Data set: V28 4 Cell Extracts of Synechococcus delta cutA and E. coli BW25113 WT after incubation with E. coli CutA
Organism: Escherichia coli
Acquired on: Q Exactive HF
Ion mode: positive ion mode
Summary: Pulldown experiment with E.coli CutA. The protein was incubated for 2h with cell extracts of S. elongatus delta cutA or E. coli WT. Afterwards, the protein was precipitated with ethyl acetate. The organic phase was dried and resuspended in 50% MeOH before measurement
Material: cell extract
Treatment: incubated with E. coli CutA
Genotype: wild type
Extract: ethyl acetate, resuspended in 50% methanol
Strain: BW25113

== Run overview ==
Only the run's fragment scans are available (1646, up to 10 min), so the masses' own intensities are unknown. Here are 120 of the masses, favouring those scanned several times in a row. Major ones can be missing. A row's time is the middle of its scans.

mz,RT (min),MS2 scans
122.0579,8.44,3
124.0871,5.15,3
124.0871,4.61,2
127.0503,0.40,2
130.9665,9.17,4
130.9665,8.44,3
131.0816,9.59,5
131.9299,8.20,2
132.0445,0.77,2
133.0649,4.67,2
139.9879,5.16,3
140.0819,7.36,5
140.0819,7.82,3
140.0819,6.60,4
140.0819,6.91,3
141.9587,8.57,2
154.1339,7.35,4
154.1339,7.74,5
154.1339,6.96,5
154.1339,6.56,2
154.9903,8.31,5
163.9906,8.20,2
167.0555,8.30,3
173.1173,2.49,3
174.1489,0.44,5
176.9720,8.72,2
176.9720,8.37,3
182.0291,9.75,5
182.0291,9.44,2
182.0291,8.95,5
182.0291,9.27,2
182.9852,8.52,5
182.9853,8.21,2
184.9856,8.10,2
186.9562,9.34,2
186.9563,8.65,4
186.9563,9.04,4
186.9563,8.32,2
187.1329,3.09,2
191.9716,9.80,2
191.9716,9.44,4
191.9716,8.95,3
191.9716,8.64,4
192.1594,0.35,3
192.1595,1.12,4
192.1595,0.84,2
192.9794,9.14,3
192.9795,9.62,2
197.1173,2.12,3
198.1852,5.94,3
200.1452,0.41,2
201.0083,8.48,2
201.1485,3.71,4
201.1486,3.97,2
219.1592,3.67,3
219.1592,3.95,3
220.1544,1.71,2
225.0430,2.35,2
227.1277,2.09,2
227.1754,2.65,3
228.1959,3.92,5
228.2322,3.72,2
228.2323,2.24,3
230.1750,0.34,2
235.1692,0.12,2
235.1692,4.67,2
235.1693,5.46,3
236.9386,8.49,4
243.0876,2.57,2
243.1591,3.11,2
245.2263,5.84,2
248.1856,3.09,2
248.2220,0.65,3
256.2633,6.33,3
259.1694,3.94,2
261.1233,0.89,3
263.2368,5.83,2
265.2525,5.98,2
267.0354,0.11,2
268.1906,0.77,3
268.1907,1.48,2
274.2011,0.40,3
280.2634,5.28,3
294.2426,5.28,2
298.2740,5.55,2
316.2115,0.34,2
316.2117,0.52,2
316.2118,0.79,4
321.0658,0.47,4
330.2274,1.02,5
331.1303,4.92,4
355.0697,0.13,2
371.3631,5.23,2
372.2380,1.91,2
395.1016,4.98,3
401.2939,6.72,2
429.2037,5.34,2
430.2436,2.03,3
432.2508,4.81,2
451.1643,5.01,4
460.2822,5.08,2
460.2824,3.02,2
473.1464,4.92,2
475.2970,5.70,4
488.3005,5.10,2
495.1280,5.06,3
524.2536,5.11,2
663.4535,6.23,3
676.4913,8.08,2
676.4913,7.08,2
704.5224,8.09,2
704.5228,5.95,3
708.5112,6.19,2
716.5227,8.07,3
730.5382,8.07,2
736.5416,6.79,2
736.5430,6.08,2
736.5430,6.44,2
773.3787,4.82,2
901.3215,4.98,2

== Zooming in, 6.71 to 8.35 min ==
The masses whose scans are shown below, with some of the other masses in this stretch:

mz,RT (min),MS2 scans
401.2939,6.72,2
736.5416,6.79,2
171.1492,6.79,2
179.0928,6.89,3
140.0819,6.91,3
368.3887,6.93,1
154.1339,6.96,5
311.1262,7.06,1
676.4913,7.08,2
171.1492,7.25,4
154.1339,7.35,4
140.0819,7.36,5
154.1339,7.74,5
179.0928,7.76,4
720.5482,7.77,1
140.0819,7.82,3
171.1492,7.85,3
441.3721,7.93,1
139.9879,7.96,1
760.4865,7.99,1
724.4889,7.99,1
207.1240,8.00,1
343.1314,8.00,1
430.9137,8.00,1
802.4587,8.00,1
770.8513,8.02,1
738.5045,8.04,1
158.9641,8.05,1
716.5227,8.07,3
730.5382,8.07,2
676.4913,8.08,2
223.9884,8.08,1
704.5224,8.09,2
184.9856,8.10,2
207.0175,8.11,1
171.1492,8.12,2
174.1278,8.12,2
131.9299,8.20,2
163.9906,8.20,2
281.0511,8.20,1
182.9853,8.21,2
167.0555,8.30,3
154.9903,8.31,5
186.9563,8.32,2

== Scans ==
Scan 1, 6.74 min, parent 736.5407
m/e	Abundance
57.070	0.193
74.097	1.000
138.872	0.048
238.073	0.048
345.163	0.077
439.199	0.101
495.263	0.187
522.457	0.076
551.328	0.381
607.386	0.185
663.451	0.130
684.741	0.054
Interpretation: Low-mass fragments fit 74.097 C4H12N+, 57.070 C4H9+.

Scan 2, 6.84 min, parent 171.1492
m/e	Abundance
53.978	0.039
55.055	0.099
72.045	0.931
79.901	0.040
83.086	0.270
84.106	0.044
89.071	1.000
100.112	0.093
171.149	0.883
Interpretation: Likely formula C9H18N2O ([M+H]+, ion C9H19N2O+). Estimated probability 0.90.
Chance of each structure for C9H18N2O [M+H]+: 3-Cyclohexyl-1,1-dimethylurea, CN(C)C(=O)NC1CCCCC1: 0.28; not listed: 0.72
Peaks: 55.055: C4H7+; 72.045: C3H6NO+ (C6H13N lost); 83.086: C6H11+ (C3H8N2O lost); 89.071: C3H9N2O+ (C6H10 lost); 100.112: C6H14N+ (C3H5NO lost); 171.149: precursor

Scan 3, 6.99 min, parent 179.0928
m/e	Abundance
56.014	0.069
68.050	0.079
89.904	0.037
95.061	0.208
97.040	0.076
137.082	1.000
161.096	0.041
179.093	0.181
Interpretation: Likely formula C8H10N4O ([M+H]+, ion C8H11N4O+). Estimated probability 0.90.
Peaks: 56.014: C2H2NO+; 68.050: C4H6N+; 95.061: C5H7N2+ (C3H4N2O lost); 97.040: C4H5N2O+ (C4H6N2 lost); 137.082: C6H9N4+ (C2H2O lost); 179.093: precursor

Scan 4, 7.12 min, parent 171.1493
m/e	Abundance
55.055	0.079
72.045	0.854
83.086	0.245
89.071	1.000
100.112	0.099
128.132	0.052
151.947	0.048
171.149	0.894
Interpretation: Likely formula C9H18N2O ([M+H]+, ion C9H19N2O+). Estimated probability 0.90.
Chance of each structure for C9H18N2O [M+H]+: 3-Cyclohexyl-1,1-dimethylurea, CN(C)C(=O)NC1CCCCC1: 0.28; not listed: 0.72
Peaks: 55.055: C4H7+; 72.045: C3H6NO+ (C6H13N lost); 83.086: C6H11+ (C3H8N2O lost); 89.071: C3H9N2O+ (C6H10 lost); 100.112: C6H14N+ (C3H5NO lost); 171.149: precursor

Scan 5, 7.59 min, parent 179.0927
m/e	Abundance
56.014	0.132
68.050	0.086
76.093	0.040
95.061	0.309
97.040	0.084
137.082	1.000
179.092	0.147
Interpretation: Likely formula C8H10N4O ([M+H]+, ion C8H11N4O+). Estimated probability 0.89.
Peaks: 56.014: C2H2NO+; 68.050: C4H6N+; 95.061: C5H7N2+ (C3H4N2O lost); 97.040: C4H5N2O+ (C4H6N2 lost); 137.082: C6H9N4+ (C2H2O lost); 179.092: precursor

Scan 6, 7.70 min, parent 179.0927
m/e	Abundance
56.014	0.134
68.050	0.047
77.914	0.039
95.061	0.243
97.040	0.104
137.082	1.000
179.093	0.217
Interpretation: Likely formula C8H10N4O ([M+H]+, ion C8H11N4O+). Estimated probability 0.89.
Peaks: 56.014: C2H2NO+; 68.050: C4H6N+; 95.061: C5H7N2+ (C3H4N2O lost); 97.040: C4H5N2O+ (C4H6N2 lost); 137.082: C6H9N4+ (C2H2O lost); 179.093: precursor

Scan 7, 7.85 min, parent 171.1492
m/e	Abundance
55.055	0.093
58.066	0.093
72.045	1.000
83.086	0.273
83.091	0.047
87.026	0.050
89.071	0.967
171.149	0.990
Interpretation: Likely formula C9H18N2O ([M+H]+, ion C9H19N2O+). Estimated probability 0.90.
Chance of each structure for C9H18N2O [M+H]+: 3-Cyclohexyl-1,1-dimethylurea, CN(C)C(=O)NC1CCCCC1: 0.28; not listed: 0.72
Peaks: 55.055: C4H7+; 58.066: C3H8N+; 72.045: C3H6NO+ (C6H13N lost); 83.086: C6H11+ (C3H8N2O lost); 89.071: C3H9N2O+ (C6H10 lost); 171.149: precursor

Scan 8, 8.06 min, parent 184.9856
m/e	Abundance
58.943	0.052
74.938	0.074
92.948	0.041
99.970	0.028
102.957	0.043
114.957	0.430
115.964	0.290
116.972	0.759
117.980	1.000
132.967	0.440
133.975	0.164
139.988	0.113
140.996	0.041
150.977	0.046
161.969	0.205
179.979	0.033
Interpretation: Reads as inorganic or metal-containing ion. Estimated probability 0.80.

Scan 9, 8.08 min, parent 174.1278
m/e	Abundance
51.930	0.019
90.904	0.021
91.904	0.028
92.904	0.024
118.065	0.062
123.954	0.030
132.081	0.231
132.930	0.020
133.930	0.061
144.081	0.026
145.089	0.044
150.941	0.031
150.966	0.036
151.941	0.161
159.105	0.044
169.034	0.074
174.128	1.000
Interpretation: [M+H]+ of C12H15N, probably 2,2,4-Trimethyl-1,2-dihydroquinoline, CC1=CC(C)(C)Nc2ccccc21.

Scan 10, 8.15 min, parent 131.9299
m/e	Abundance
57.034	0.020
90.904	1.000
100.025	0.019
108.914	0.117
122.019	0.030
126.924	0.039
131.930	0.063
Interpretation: Reads as iron adduct ion (FeC2H3NCl+). Estimated probability 0.97.

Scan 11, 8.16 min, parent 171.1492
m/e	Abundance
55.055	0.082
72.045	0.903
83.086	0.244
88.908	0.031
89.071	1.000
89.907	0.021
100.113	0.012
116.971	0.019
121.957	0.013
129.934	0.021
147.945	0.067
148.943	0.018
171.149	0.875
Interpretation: Likely formula C9H18N2O ([M+H]+, ion C9H19N2O+). Estimated probability 0.90.
Chance of each structure for C9H18N2O [M+H]+: 3-Cyclohexyl-1,1-dimethylurea, CN(C)C(=O)NC1CCCCC1: 0.28; not listed: 0.72
Peaks: 55.055: C4H7+; 72.045: C3H6NO+ (C6H13N lost); 83.086: C6H11+ (C3H8N2O lost); 89.071: C3H9N2O+ (C6H10 lost); 171.149: precursor

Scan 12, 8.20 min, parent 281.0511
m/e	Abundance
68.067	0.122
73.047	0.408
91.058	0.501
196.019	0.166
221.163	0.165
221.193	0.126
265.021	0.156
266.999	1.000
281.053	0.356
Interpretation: Reads as siloxane background ion. Estimated probability 0.95.

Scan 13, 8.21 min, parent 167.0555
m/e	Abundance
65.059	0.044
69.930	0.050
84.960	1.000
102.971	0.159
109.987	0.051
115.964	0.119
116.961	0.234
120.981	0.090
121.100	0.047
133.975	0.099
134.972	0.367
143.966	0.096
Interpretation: Reads as inorganic or metal-containing ion. Estimated probability 0.80.

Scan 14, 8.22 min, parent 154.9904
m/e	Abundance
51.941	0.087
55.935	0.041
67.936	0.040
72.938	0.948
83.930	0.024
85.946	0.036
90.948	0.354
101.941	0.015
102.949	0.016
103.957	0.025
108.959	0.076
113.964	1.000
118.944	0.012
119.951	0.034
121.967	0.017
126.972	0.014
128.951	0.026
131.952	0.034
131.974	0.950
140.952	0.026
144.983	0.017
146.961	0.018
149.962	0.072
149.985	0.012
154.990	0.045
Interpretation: Reads as inorganic or metal-containing ion. Estimated probability 0.80.

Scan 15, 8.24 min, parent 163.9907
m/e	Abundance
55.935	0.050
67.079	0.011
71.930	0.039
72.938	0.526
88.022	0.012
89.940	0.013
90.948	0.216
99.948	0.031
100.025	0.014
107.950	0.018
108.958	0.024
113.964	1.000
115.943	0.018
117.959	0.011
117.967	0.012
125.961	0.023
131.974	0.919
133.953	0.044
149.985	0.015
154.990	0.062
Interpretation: Reads as inorganic or metal-containing ion. Estimated probability 0.80.

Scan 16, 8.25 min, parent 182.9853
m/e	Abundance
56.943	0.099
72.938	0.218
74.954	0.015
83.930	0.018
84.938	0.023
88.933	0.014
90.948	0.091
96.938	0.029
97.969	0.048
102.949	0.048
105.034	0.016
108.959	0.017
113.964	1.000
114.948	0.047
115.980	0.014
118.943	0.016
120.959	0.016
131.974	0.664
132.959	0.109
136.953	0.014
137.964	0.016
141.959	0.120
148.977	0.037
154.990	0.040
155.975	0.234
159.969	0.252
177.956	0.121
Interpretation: Reads as inorganic or metal-containing ion. Estimated probability 0.80.

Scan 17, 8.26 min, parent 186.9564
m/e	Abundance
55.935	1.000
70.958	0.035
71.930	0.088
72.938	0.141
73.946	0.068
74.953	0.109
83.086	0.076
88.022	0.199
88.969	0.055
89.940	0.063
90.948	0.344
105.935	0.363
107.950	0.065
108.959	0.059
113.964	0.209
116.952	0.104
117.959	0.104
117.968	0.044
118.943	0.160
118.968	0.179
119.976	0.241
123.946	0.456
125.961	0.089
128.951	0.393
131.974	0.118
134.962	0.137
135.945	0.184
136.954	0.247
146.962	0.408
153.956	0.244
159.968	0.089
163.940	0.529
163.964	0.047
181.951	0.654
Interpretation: Reads as inorganic or metal-containing ion. Estimated probability 0.80.

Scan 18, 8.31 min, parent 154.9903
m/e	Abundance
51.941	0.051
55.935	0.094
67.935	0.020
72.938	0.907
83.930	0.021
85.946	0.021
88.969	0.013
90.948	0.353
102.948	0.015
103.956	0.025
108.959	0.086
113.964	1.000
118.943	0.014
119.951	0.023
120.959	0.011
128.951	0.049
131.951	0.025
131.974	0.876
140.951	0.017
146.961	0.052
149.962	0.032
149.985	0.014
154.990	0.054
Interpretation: Reads as inorganic or metal-containing ion. Estimated probability 0.80.

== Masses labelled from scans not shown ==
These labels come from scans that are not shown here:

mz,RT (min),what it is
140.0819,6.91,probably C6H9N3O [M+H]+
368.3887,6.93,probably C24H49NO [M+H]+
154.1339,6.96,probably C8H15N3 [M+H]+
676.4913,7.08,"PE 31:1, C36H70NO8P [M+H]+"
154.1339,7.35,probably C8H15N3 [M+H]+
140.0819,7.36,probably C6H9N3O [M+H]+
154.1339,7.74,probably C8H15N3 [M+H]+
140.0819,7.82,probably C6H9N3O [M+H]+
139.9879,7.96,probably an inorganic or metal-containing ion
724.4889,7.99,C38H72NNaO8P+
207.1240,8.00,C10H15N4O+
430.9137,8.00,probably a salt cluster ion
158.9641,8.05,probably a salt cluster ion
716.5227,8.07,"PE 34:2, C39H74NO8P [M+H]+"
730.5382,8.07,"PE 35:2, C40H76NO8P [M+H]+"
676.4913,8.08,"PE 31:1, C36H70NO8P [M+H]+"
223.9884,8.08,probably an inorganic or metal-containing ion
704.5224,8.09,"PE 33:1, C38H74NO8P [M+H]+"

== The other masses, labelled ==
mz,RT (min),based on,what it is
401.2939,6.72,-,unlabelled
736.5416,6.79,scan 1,unlabelled
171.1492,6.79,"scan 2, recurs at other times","probably C9H18N2O [M+H]+ (perhaps background, or a peak's tail)"
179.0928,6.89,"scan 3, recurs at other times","probably C8H10N4O [M+H]+ (perhaps background, or a peak's tail)"
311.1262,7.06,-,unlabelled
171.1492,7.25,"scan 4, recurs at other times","probably C9H18N2O [M+H]+ (perhaps background, or a peak's tail)"
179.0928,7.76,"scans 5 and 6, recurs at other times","probably C8H10N4O [M+H]+ (perhaps background, or a peak's tail)"
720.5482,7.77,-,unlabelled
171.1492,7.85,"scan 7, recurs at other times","probably C9H18N2O [M+H]+ (perhaps background, or a peak's tail)"
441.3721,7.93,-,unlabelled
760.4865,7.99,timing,probably [M+2Na-H]+ of the molecule that gives 716.5227 (PE 34:2)
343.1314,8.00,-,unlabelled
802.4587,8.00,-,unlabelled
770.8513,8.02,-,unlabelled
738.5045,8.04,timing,probably [M+Na]+ of the molecule that gives 716.5227 (PE 34:2)
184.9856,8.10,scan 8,probably an inorganic or metal-containing ion
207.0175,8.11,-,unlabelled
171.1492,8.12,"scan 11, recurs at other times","probably C9H18N2O [M+H]+ (perhaps background, or a peak's tail)"
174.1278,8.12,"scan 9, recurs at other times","likely 2,2,4-Trimethyl-1,2-dihydroquinoline, C12H15N [M+H]+, usually a lab contaminant (perhaps background, or a peak's tail)"
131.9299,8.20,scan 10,probably an iron adduct ion
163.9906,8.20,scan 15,probably an inorganic or metal-containing ion
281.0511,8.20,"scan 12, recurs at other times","probably a siloxane background ion (perhaps background, or a peak's tail)"
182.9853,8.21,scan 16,probably an inorganic or metal-containing ion
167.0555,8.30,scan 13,probably an inorganic or metal-containing ion
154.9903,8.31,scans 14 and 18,probably an inorganic or metal-containing ion
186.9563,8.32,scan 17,probably an inorganic or metal-containing ion

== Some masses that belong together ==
- At 8.07 min, 3 masses probably come from one molecule, PE 34:2 (C39H74NO8P): 716.5227 [M+H]+, 738.5045 [M+Na]+ and 760.4865 [M+2Na-H]+.